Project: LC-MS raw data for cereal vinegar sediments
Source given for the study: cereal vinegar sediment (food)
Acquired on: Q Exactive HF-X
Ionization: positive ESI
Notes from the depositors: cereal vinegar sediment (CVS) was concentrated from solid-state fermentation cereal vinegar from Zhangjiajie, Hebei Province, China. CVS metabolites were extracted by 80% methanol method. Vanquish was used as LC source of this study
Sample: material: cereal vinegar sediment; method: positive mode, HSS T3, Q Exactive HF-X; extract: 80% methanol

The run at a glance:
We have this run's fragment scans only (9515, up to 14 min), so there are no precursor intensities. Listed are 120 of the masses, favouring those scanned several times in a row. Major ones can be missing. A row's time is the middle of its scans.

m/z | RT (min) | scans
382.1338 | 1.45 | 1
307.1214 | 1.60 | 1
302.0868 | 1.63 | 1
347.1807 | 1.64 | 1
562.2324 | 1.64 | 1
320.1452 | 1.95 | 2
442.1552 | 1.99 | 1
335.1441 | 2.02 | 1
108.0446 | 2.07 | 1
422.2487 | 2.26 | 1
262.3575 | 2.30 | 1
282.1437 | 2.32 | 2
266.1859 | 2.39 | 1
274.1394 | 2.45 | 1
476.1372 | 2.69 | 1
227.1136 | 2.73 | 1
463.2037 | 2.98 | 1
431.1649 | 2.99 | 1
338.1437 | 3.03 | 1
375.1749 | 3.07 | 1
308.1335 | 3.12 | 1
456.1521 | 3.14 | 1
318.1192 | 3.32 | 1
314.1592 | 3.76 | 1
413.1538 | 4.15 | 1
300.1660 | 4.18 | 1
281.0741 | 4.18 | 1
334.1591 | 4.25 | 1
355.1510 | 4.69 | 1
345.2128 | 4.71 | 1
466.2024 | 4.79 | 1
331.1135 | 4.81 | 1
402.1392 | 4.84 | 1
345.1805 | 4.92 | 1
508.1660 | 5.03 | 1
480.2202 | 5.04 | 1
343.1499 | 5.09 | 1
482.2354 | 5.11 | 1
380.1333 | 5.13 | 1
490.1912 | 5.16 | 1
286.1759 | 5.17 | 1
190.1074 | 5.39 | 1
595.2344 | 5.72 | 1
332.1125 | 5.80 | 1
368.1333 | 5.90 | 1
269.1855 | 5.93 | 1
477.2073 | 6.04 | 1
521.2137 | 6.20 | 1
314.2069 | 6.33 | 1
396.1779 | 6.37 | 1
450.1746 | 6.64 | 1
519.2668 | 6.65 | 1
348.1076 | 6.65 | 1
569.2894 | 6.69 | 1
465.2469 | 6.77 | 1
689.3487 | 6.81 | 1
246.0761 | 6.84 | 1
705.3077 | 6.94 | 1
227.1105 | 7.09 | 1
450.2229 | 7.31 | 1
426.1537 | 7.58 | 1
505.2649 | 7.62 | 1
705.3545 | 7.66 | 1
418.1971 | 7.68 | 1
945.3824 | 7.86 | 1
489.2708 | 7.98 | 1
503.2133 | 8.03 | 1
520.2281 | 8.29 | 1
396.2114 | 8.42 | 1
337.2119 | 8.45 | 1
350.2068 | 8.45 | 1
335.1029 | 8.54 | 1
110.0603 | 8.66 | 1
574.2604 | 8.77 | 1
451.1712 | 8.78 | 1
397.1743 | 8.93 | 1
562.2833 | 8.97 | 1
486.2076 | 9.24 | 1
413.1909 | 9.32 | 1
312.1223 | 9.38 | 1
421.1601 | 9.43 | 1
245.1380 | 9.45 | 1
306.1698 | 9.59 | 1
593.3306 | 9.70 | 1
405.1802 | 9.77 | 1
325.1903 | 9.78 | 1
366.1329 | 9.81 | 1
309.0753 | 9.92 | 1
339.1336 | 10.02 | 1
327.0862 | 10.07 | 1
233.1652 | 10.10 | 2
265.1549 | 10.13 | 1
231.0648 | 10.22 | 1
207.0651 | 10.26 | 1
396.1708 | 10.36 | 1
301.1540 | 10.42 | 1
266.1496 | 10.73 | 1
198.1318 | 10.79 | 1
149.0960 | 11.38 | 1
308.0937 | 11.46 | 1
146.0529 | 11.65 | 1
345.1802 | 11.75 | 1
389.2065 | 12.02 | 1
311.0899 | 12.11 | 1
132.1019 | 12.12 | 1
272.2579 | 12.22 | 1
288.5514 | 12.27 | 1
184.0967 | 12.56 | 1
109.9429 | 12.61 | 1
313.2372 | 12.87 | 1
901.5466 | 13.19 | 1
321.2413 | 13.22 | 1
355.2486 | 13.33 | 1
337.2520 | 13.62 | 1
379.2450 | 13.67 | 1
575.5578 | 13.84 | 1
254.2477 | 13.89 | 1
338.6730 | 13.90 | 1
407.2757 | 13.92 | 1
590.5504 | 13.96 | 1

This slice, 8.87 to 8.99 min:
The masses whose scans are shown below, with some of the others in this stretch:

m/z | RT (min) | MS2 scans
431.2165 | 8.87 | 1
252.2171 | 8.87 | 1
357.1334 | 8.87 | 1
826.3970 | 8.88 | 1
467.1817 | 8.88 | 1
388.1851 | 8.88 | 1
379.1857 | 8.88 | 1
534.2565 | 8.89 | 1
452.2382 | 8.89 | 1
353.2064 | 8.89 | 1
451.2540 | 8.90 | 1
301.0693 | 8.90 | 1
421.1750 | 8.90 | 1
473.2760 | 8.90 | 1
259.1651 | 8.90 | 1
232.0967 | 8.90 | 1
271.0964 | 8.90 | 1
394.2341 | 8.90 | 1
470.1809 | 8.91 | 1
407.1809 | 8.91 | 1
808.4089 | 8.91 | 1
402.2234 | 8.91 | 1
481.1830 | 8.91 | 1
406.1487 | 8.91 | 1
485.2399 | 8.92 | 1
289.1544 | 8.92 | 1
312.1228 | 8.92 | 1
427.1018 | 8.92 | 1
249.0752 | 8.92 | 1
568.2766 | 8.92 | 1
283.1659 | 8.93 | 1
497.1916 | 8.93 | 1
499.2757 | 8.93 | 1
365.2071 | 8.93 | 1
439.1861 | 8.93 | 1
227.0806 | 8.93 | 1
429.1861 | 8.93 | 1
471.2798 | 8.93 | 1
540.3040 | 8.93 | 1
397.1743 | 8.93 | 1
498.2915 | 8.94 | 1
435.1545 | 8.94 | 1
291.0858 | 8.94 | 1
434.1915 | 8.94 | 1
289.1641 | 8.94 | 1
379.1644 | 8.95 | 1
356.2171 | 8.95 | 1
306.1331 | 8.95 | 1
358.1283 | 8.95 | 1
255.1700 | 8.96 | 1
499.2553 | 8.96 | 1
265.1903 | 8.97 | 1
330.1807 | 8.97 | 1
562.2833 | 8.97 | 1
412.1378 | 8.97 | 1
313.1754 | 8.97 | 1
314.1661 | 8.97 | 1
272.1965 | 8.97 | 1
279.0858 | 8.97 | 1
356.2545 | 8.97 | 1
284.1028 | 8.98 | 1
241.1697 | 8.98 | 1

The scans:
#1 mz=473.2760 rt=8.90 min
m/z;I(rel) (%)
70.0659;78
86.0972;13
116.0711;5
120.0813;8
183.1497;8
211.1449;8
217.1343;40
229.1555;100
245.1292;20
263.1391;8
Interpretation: C25H37N4O5+; most likely C25H36N4O5 as [M+H]+. No structure assigned. Class: Polypeptides.
Fragment ions:
  70.0659 C4H8N+
  86.0972 C5H12N+
  116.0711 C5H10NO2+
  120.0813 C8H10N+
  183.1497 C10H19N2O+
  211.1449 C11H19N2O2+
  217.1343 C13H17N2O+
  229.1555 C11H21N2O3+
  245.1292 C14H17N2O2+
Ranked candidates for C25H36N4O5 [M+H]+:
  CCC(C)C(NC(=O)C1CCCN1C(=O)C(Cc1ccccc1)NC(=O)C1CCCN1)C(=O)O (in silico), p=16%
  CC(C)CC(NC(=O)C1CCCN1C(=O)C(Cc1ccccc1)NC(=O)C1CCCN1)C(=O)O (in silico), p=5%
  not listed, p=79%

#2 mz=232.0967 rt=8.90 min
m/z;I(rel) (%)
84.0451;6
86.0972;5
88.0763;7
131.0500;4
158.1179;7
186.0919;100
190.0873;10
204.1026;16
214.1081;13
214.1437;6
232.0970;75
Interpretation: Ion formula C13H14NO3+; adduct and structure open.
Fragment ions:
  84.0451 C4H6NO+
  131.0500 C9H7O+
  186.0919 C12H12NO+
  190.0873 C11H12NO2+
  204.1026 C12H14NO2+
  232.0970 C13H14NO3+ (precursor)

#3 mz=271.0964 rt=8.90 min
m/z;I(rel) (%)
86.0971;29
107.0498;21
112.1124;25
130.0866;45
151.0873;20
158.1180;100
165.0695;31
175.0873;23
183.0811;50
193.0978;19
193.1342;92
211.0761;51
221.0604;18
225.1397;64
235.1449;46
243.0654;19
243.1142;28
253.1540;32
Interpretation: Neutral losses: C2H4 to 243.0654, C2H4O2 to 211.0761. Low-mass fragments fit 151.0873 C8H11N2O+, 130.0866 C6H12NO2+, 112.1124 C7H14N+, 107.0498 C7H7O+, 86.0971 C5H12N+. Commonly read as 86.0971 (leucine or isoleucine immonium), though other structures fit. No formula scored well. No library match.

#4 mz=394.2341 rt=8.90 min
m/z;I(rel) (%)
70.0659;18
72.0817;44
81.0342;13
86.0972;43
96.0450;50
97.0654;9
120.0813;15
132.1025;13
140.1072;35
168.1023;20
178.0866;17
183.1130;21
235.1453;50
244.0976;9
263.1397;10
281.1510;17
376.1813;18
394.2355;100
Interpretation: C20H32N3O5+; most likely C20H31N3O5 as [M+H]+. No structure assigned.
Fragment ions:
  70.0659 C4H8N+
  72.0817 C4H10N+
  81.0342 C5H5O+
  86.0972 C5H12N+
  96.0450 C5H6NO+
  97.0654 C6H9O+
  120.0813 C8H10N+
  132.1025 C6H14NO2+
  140.1072 C8H14NO+
  168.1023 C9H14NO2+
  178.0866 C10H12NO2+
  183.1130 C9H15N2O2+
  235.1453 C13H19N2O2+
  263.1397 C14H19N2O3+
  281.1510 C14H21N2O4+
  394.2355 C20H32N3O5+ (precursor)

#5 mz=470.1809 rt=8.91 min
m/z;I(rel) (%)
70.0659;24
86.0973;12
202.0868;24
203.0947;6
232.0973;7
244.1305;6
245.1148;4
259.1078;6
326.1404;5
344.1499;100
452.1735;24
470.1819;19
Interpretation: Neutral losses: H2O to 452.1735. Low-mass fragments fit 86.0973 C5H12N+, 70.0659 C4H8N+. Commonly read as 70.0659 (proline immonium), though other structures fit. No formula scored well. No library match.

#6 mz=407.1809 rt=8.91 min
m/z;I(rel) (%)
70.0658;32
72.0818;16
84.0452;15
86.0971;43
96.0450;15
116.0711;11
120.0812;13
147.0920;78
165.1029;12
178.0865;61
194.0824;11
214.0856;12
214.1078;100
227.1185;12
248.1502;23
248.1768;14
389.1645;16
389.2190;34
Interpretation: C20H27N2O7+; most likely C20H26N2O7 as [M+H]+. No structure assigned. Class: Carboxylic acids and derivatives.
Fragment ions:
  70.0658 C4H8N+
  72.0818 C4H10N+
  84.0452 C4H6NO+
  86.0971 C5H12N+
  96.0450 C5H6NO+
  116.0711 C5H10NO2+
  120.0812 C8H10N+
  147.0920 C9H11N2+
  165.1029 C9H13N2O+
  178.0865 C10H12NO2+
  194.0824 C10H12NO3+
  214.1078 C10H16NO4+
  227.1185 C14H15N2O+
  248.1502 C11H22NO5+

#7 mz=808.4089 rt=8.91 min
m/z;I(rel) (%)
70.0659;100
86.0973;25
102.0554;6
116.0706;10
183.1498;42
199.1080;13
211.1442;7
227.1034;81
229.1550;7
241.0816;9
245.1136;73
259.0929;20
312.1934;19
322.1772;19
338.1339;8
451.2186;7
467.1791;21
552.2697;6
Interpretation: C37H58N7O13+; most likely C37H57N7O13 as [M+H]+. No structure assigned.
Fragment ions:
  70.0659 C4H8N+
  86.0973 C5H12N+
  102.0554 C4H8NO2+
  116.0706 C5H10NO2+
  183.1498 C10H19N2O+
  199.1080 C9H15N2O3+
  211.1442 C11H19N2O2+
  227.1034 C10H15N2O4+
  229.1550 C11H21N2O3+
  245.1136 C10H17N2O5+
  259.0929 C10H15N2O6+
  322.1772 C16H24N3O4+
  451.2186 C20H35O11+
  552.2697 C25H38N5O9+

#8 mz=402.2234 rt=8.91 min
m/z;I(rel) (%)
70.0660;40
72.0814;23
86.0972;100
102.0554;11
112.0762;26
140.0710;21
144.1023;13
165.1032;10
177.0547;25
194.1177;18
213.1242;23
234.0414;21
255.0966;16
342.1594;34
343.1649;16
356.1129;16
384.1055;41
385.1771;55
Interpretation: Low-mass fragments fit 165.1032 C9H13N2O+, 144.1023 C7H14NO2+, 140.0710 C7H10NO2+, 112.0762 C6H10NO+, 102.0554 C4H8NO2+, 86.0972 C5H12N+, 72.0814 C4H10N+, 70.0660 C4H8N+. Commonly read as 86.0972 (leucine or isoleucine immonium), 70.0660 (proline immonium), though other structures fit. No formula scored well. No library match.

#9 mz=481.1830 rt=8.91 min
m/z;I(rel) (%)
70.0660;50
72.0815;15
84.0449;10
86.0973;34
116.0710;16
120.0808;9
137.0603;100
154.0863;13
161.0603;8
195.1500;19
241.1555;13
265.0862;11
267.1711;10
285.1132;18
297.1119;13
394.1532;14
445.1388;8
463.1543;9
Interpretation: Low-mass fragments fit 120.0808 C8H10N+, 116.0710 C5H10NO2+, 86.0973 C5H12N+, 84.0449 C4H6NO+, 72.0815 C4H10N+, 70.0660 C4H8N+. Commonly read as 86.0973 (leucine or isoleucine immonium), 70.0660 (proline immonium), though other structures fit. No formula scored well. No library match.

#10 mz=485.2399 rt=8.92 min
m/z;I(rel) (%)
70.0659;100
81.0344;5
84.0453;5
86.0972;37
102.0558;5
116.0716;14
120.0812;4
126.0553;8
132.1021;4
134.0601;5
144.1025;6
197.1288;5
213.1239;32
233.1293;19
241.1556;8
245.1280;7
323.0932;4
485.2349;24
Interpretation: Low-mass fragments fit 144.1025 C7H14NO2+, 126.0553 C6H8NO2+, 116.0716 C5H10NO2+, 86.0972 C5H12N+, 70.0659 C4H8N+. Commonly read as 86.0972 (leucine or isoleucine immonium), 70.0659 (proline immonium), though other structures fit. No formula scored well. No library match.

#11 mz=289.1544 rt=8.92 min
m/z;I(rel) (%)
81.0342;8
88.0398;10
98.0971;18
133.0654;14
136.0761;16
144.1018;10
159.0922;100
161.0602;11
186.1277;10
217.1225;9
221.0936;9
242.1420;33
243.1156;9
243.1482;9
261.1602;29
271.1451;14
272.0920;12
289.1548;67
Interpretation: Ion formula C16H21N2O3+; adduct and structure open.
Fragment ions:
  81.0342 C5H5O+
  88.0398 C3H6NO2+
  98.0971 C6H12N+
  133.0654 C9H9O+
  136.0761 C8H10NO+
  144.1018 C7H14NO2+
  159.0922 C10H11N2+
  161.0602 C10H9O2+
  186.1277 C13H16N+
  217.1225 C14H17O2+
  221.0936 C11H13N2O3+
  242.1420 C15H18N2O+•
  261.1602 C15H21N2O2+
  271.1451 C16H19N2O2+
  289.1548 C16H21N2O3+ (precursor)

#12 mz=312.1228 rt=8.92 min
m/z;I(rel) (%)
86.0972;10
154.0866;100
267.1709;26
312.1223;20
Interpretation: Best ion formula, uncertain: C18H18NO4+. Another ion of the same compound would help confirm this.
Fragment ions:
  154.0866 C8H12NO2+
  312.1223 C18H18NO4+ (precursor)

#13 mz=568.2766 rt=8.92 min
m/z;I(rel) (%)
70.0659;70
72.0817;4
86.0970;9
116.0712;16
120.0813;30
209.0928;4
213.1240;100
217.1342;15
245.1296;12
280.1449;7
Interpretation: Ion formula C29H38N5O7+; adduct and structure open.
Fragment ions:
  70.0659 C4H8N+
  72.0817 C4H10N+
  86.0970 C5H12N+
  116.0712 C5H10NO2+
  120.0813 C8H10N+
  209.0928 C10H13N2O3+
  213.1240 C10H17N2O3+
  217.1342 C13H17N2O+
  245.1296 C14H17N2O2+
  280.1449 C17H18N3O+

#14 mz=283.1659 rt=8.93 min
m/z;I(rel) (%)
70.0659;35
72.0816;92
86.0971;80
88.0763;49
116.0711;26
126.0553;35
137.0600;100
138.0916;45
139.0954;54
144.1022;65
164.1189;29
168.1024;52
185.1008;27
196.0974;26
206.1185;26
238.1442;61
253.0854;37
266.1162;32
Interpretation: Best ion formula, uncertain: C14H23N2O4+. A better scan would help confirm this.
Fragment ions:
  70.0659 C4H8N+
  72.0816 C4H10N+
  86.0971 C5H12N+
  88.0763 C4H10NO+
  116.0711 C5H10NO2+
  126.0553 C6H8NO2+
  137.0600 C8H9O2+
  138.0916 C8H12NO+
  144.1022 C7H14NO2+
  168.1024 C9H14NO2+
  196.0974 C10H14NO3+
  206.1185 C12H16NO2+
  238.1442 C13H20NO3+

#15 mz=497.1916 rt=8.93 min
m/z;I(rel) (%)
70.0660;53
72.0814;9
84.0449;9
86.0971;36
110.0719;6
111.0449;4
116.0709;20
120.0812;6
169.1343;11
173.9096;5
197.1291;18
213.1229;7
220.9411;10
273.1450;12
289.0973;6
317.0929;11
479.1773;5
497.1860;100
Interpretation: Low-mass fragments fit 169.1343 C9H17N2O+, 120.0812 C8H10N+, 116.0709 C5H10NO2+, 111.0449 C6H7O2+, 110.0719 C5H8N3+, 86.0971 C5H12N+, 84.0449 C4H6NO+, 72.0814 C4H10N+, 70.0660 C4H8N+. Commonly read as 86.0971 (leucine or isoleucine immonium), 84.0449 (glutamate or glutamine fragment), 70.0660 (proline immonium), though other structures fit. Ranked ion formulas (unconfirmed): C22H26ClN10O2+ 0.12. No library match.

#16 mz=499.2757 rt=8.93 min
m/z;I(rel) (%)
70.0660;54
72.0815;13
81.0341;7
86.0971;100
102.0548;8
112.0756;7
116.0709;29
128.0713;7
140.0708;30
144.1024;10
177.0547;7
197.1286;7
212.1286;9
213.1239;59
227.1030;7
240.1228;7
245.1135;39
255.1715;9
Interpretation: Low-mass fragments fit 144.1024 C7H14NO2+, 128.0713 C6H10NO2+, 116.0709 C5H10NO2+, 86.0971 C5H12N+, 81.0341 C5H5O+, 72.0815 C4H10N+, 70.0660 C4H8N+. Commonly read as 86.0971 (leucine or isoleucine immonium), 70.0660 (proline immonium), though other structures fit. Ranked ion formulas (unconfirmed): C23H39N4O8+ 0.17. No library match.

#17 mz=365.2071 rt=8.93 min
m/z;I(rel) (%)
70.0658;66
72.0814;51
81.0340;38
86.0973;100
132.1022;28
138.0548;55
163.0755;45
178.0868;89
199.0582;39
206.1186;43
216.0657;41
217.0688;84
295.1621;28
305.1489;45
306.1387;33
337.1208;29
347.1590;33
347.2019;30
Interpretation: Low-mass fragments fit 132.1022 C6H14NO2+, 86.0973 C5H12N+, 81.0340 C5H5O+, 72.0814 C4H10N+, 70.0658 C4H8N+. Commonly read as 86.0973 (leucine or isoleucine immonium), 70.0658 (proline immonium), though other structures fit. No formula scored well. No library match.

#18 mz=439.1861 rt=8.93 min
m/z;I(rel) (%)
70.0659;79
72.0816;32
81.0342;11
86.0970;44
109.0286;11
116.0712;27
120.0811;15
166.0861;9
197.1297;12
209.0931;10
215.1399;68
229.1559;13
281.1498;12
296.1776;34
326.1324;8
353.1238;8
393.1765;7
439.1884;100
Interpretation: Best ion formula, uncertain: C24H27N2O6+.
Fragment ions:
  70.0659 C4H8N+
  72.0816 C4H10N+
  81.0342 C5H5O+
  86.0970 C5H12N+
  109.0286 C6H5O2+
  116.0712 C5H10NO2+
  120.0811 C8H10N+
  166.0861 C9H12NO2+
  197.1297 C10H17N2O2+
  209.0931 C10H13N2O3+
  215.1399 C10H19N2O3+
  281.1498 C14H21N2O4+
  296.1776 C20H24O2+•
  439.1884 C24H27N2O6+ (precursor)

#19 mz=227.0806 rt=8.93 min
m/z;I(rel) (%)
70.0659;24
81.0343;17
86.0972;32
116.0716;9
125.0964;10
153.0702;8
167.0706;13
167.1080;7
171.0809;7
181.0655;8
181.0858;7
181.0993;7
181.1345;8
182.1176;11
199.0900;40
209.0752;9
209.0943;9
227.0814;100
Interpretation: Low-mass fragments fit 116.0716 C5H10NO2+, 86.0972 C5H12N+, 81.0343 C5H5O+, 70.0659 C4H8N+. Commonly read as 86.0972 (leucine or isoleucine immonium), 70.0659 (proline immonium), though other structures fit. No formula scored well. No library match.

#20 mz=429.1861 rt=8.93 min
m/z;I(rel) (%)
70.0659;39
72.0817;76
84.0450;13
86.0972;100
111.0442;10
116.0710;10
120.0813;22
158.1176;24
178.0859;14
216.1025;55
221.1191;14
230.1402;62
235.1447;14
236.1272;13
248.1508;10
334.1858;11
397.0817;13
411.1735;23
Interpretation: Low-mass fragments fit 120.0813 C8H10N+, 116.0710 C5H10NO2+, 111.0442 C6H7O2+, 86.0972 C5H12N+, 84.0450 C4H6NO+, 72.0817 C4H10N+, 70.0659 C4H8N+. Commonly read as 120.0813 (phenylalanine immonium), 86.0972 (leucine or isoleucine immonium), 70.0659 (proline immonium), though other structures fit. No formula scored well. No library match.

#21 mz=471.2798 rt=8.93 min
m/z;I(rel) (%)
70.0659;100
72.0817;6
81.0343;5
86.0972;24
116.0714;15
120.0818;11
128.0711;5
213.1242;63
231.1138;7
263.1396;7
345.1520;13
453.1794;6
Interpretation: Low-mass fragments fit 128.0711 C6H10NO2+, 120.0818 C8H10N+, 116.0714 C5H10NO2+, 86.0972 C5H12N+, 72.0817 C4H10N+, 70.0659 C4H8N+. Commonly read as 86.0972 (leucine or isoleucine immonium), 70.0659 (proline immonium), though other structures fit. No formula scored well. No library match.

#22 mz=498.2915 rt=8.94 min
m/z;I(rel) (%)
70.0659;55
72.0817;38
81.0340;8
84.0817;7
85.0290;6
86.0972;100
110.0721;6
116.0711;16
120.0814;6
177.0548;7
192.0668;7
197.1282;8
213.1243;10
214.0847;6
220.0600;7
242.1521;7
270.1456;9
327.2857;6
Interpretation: Best ion formula, uncertain: C23H40N5O7+. Another ion of the same compound would help confirm this.
Fragment ions:
  70.0659 C4H8N+
  72.0817 C4H10N+
  81.0340 C5H5O+
  84.0817 C5H10N+
  85.0290 C4H5O2+
  86.0972 C5H12N+
  110.0721 C5H8N3+
  116.0711 C5H10NO2+
  120.0814 C8H10N+
  177.0548 C10H9O3+
  192.0668 C10H10NO3+
  213.1243 C10H17N2O3+
  270.1456 C12H20N3O4+

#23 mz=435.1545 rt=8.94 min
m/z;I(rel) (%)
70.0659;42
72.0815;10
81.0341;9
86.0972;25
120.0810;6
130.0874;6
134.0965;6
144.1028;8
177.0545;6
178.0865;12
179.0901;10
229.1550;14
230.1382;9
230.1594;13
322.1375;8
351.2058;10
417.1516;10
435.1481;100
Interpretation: Low-mass fragments fit 144.1028 C7H14NO2+, 134.0965 C9H12N+, 130.0874 C6H12NO2+, 120.0810 C8H10N+, 86.0972 C5H12N+, 81.0341 C5H5O+, 72.0815 C4H10N+, 70.0659 C4H8N+. Commonly read as 86.0972 (leucine or isoleucine immonium), 70.0659 (proline immonium), though other structures fit. No formula scored well. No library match.

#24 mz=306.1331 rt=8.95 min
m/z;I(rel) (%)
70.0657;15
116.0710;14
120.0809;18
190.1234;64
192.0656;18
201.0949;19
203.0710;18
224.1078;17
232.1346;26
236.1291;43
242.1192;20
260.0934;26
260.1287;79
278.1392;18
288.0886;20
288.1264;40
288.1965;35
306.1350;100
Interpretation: Best ion formula, uncertain: C16H20NO5+.
Fragment ions:
  70.0657 C4H8N+
  116.0710 C5H10NO2+
  120.0809 C8H10N+
  190.1234 C12H16NO+
  192.0656 C10H10NO3+
  203.0710 C12H11O3+
  224.1078 C15H14NO+
  232.1346 C14H18NO2+
  236.1291 C13H18NO3+
  242.1192 C15H16NO2+
  260.0934 C14H14NO4+
  260.1287 C15H18NO3+
  278.1392 C15H20NO4+
  306.1350 C16H20NO5+ (precursor)

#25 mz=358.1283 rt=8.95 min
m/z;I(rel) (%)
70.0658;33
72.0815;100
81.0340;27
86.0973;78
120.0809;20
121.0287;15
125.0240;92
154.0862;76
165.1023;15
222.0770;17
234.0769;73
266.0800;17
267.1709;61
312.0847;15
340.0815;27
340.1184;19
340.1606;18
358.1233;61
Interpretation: Best ion formula, uncertain: C19H20NO6+.
Fragment ions:
  70.0658 C4H8N+
  72.0815 C4H10N+
  81.0340 C5H5O+
  86.0973 C5H12N+
  120.0809 C8H10N+
  121.0287 C7H5O2+
  125.0240 C6H5O3+
  154.0862 C8H12NO2+
  222.0770 C11H12NO4+
  234.0769 C12H12NO4+
  266.0800 C13H14O6+•
  340.1184 C19H18NO5+

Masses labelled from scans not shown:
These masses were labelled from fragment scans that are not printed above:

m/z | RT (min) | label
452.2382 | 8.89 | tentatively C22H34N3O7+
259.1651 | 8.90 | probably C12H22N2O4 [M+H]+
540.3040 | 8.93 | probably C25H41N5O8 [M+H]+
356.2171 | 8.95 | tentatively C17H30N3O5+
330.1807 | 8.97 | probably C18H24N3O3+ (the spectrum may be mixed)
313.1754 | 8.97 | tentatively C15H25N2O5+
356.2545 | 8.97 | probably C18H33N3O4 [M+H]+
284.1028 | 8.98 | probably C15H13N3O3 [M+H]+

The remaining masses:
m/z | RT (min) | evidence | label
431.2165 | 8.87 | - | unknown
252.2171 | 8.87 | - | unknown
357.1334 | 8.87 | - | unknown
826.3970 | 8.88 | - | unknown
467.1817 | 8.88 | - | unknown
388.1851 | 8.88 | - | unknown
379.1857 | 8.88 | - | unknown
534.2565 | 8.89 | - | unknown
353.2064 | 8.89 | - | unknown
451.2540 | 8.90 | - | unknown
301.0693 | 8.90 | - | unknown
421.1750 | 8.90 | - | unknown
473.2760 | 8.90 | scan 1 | probably C25H36N4O5 [M+H]+
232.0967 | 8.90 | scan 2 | C13H14NO3+
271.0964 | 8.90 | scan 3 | unknown
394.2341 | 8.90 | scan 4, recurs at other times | probably C20H31N3O5 [M+H]+ (perhaps background, or a peak's tail)
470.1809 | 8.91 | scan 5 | unknown
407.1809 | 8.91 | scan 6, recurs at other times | probably C20H26N2O7 [M+H]+ (perhaps background, or a peak's tail)
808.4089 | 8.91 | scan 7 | probably C37H57N7O13 [M+H]+
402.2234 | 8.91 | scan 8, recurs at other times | unknown (perhaps background, or a peak's tail)
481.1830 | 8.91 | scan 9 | unknown
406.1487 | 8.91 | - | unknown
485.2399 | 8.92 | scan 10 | unknown
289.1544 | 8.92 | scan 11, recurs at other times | C16H21N2O3+ (perhaps background, or a peak's tail)
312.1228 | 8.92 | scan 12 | tentatively C18H18NO4+
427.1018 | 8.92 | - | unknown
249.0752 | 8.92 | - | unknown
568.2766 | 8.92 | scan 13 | C29H38N5O7+
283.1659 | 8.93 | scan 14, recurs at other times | tentatively C14H23N2O4+ (perhaps background, or a peak's tail)
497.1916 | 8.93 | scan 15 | unknown
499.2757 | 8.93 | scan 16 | unknown
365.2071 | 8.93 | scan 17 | unknown
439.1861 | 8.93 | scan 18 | tentatively C24H27N2O6+
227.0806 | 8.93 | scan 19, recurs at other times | unknown (perhaps background, or a peak's tail)
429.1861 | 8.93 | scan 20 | unknown
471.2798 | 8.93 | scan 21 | unknown
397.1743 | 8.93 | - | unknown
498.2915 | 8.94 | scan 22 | tentatively C23H40N5O7+
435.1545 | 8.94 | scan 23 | unknown
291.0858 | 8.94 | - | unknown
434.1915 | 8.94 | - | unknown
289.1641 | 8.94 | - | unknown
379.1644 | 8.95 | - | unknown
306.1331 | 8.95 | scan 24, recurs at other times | tentatively C16H20NO5+ (perhaps background, or a peak's tail)
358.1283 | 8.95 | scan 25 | tentatively C19H20NO6+
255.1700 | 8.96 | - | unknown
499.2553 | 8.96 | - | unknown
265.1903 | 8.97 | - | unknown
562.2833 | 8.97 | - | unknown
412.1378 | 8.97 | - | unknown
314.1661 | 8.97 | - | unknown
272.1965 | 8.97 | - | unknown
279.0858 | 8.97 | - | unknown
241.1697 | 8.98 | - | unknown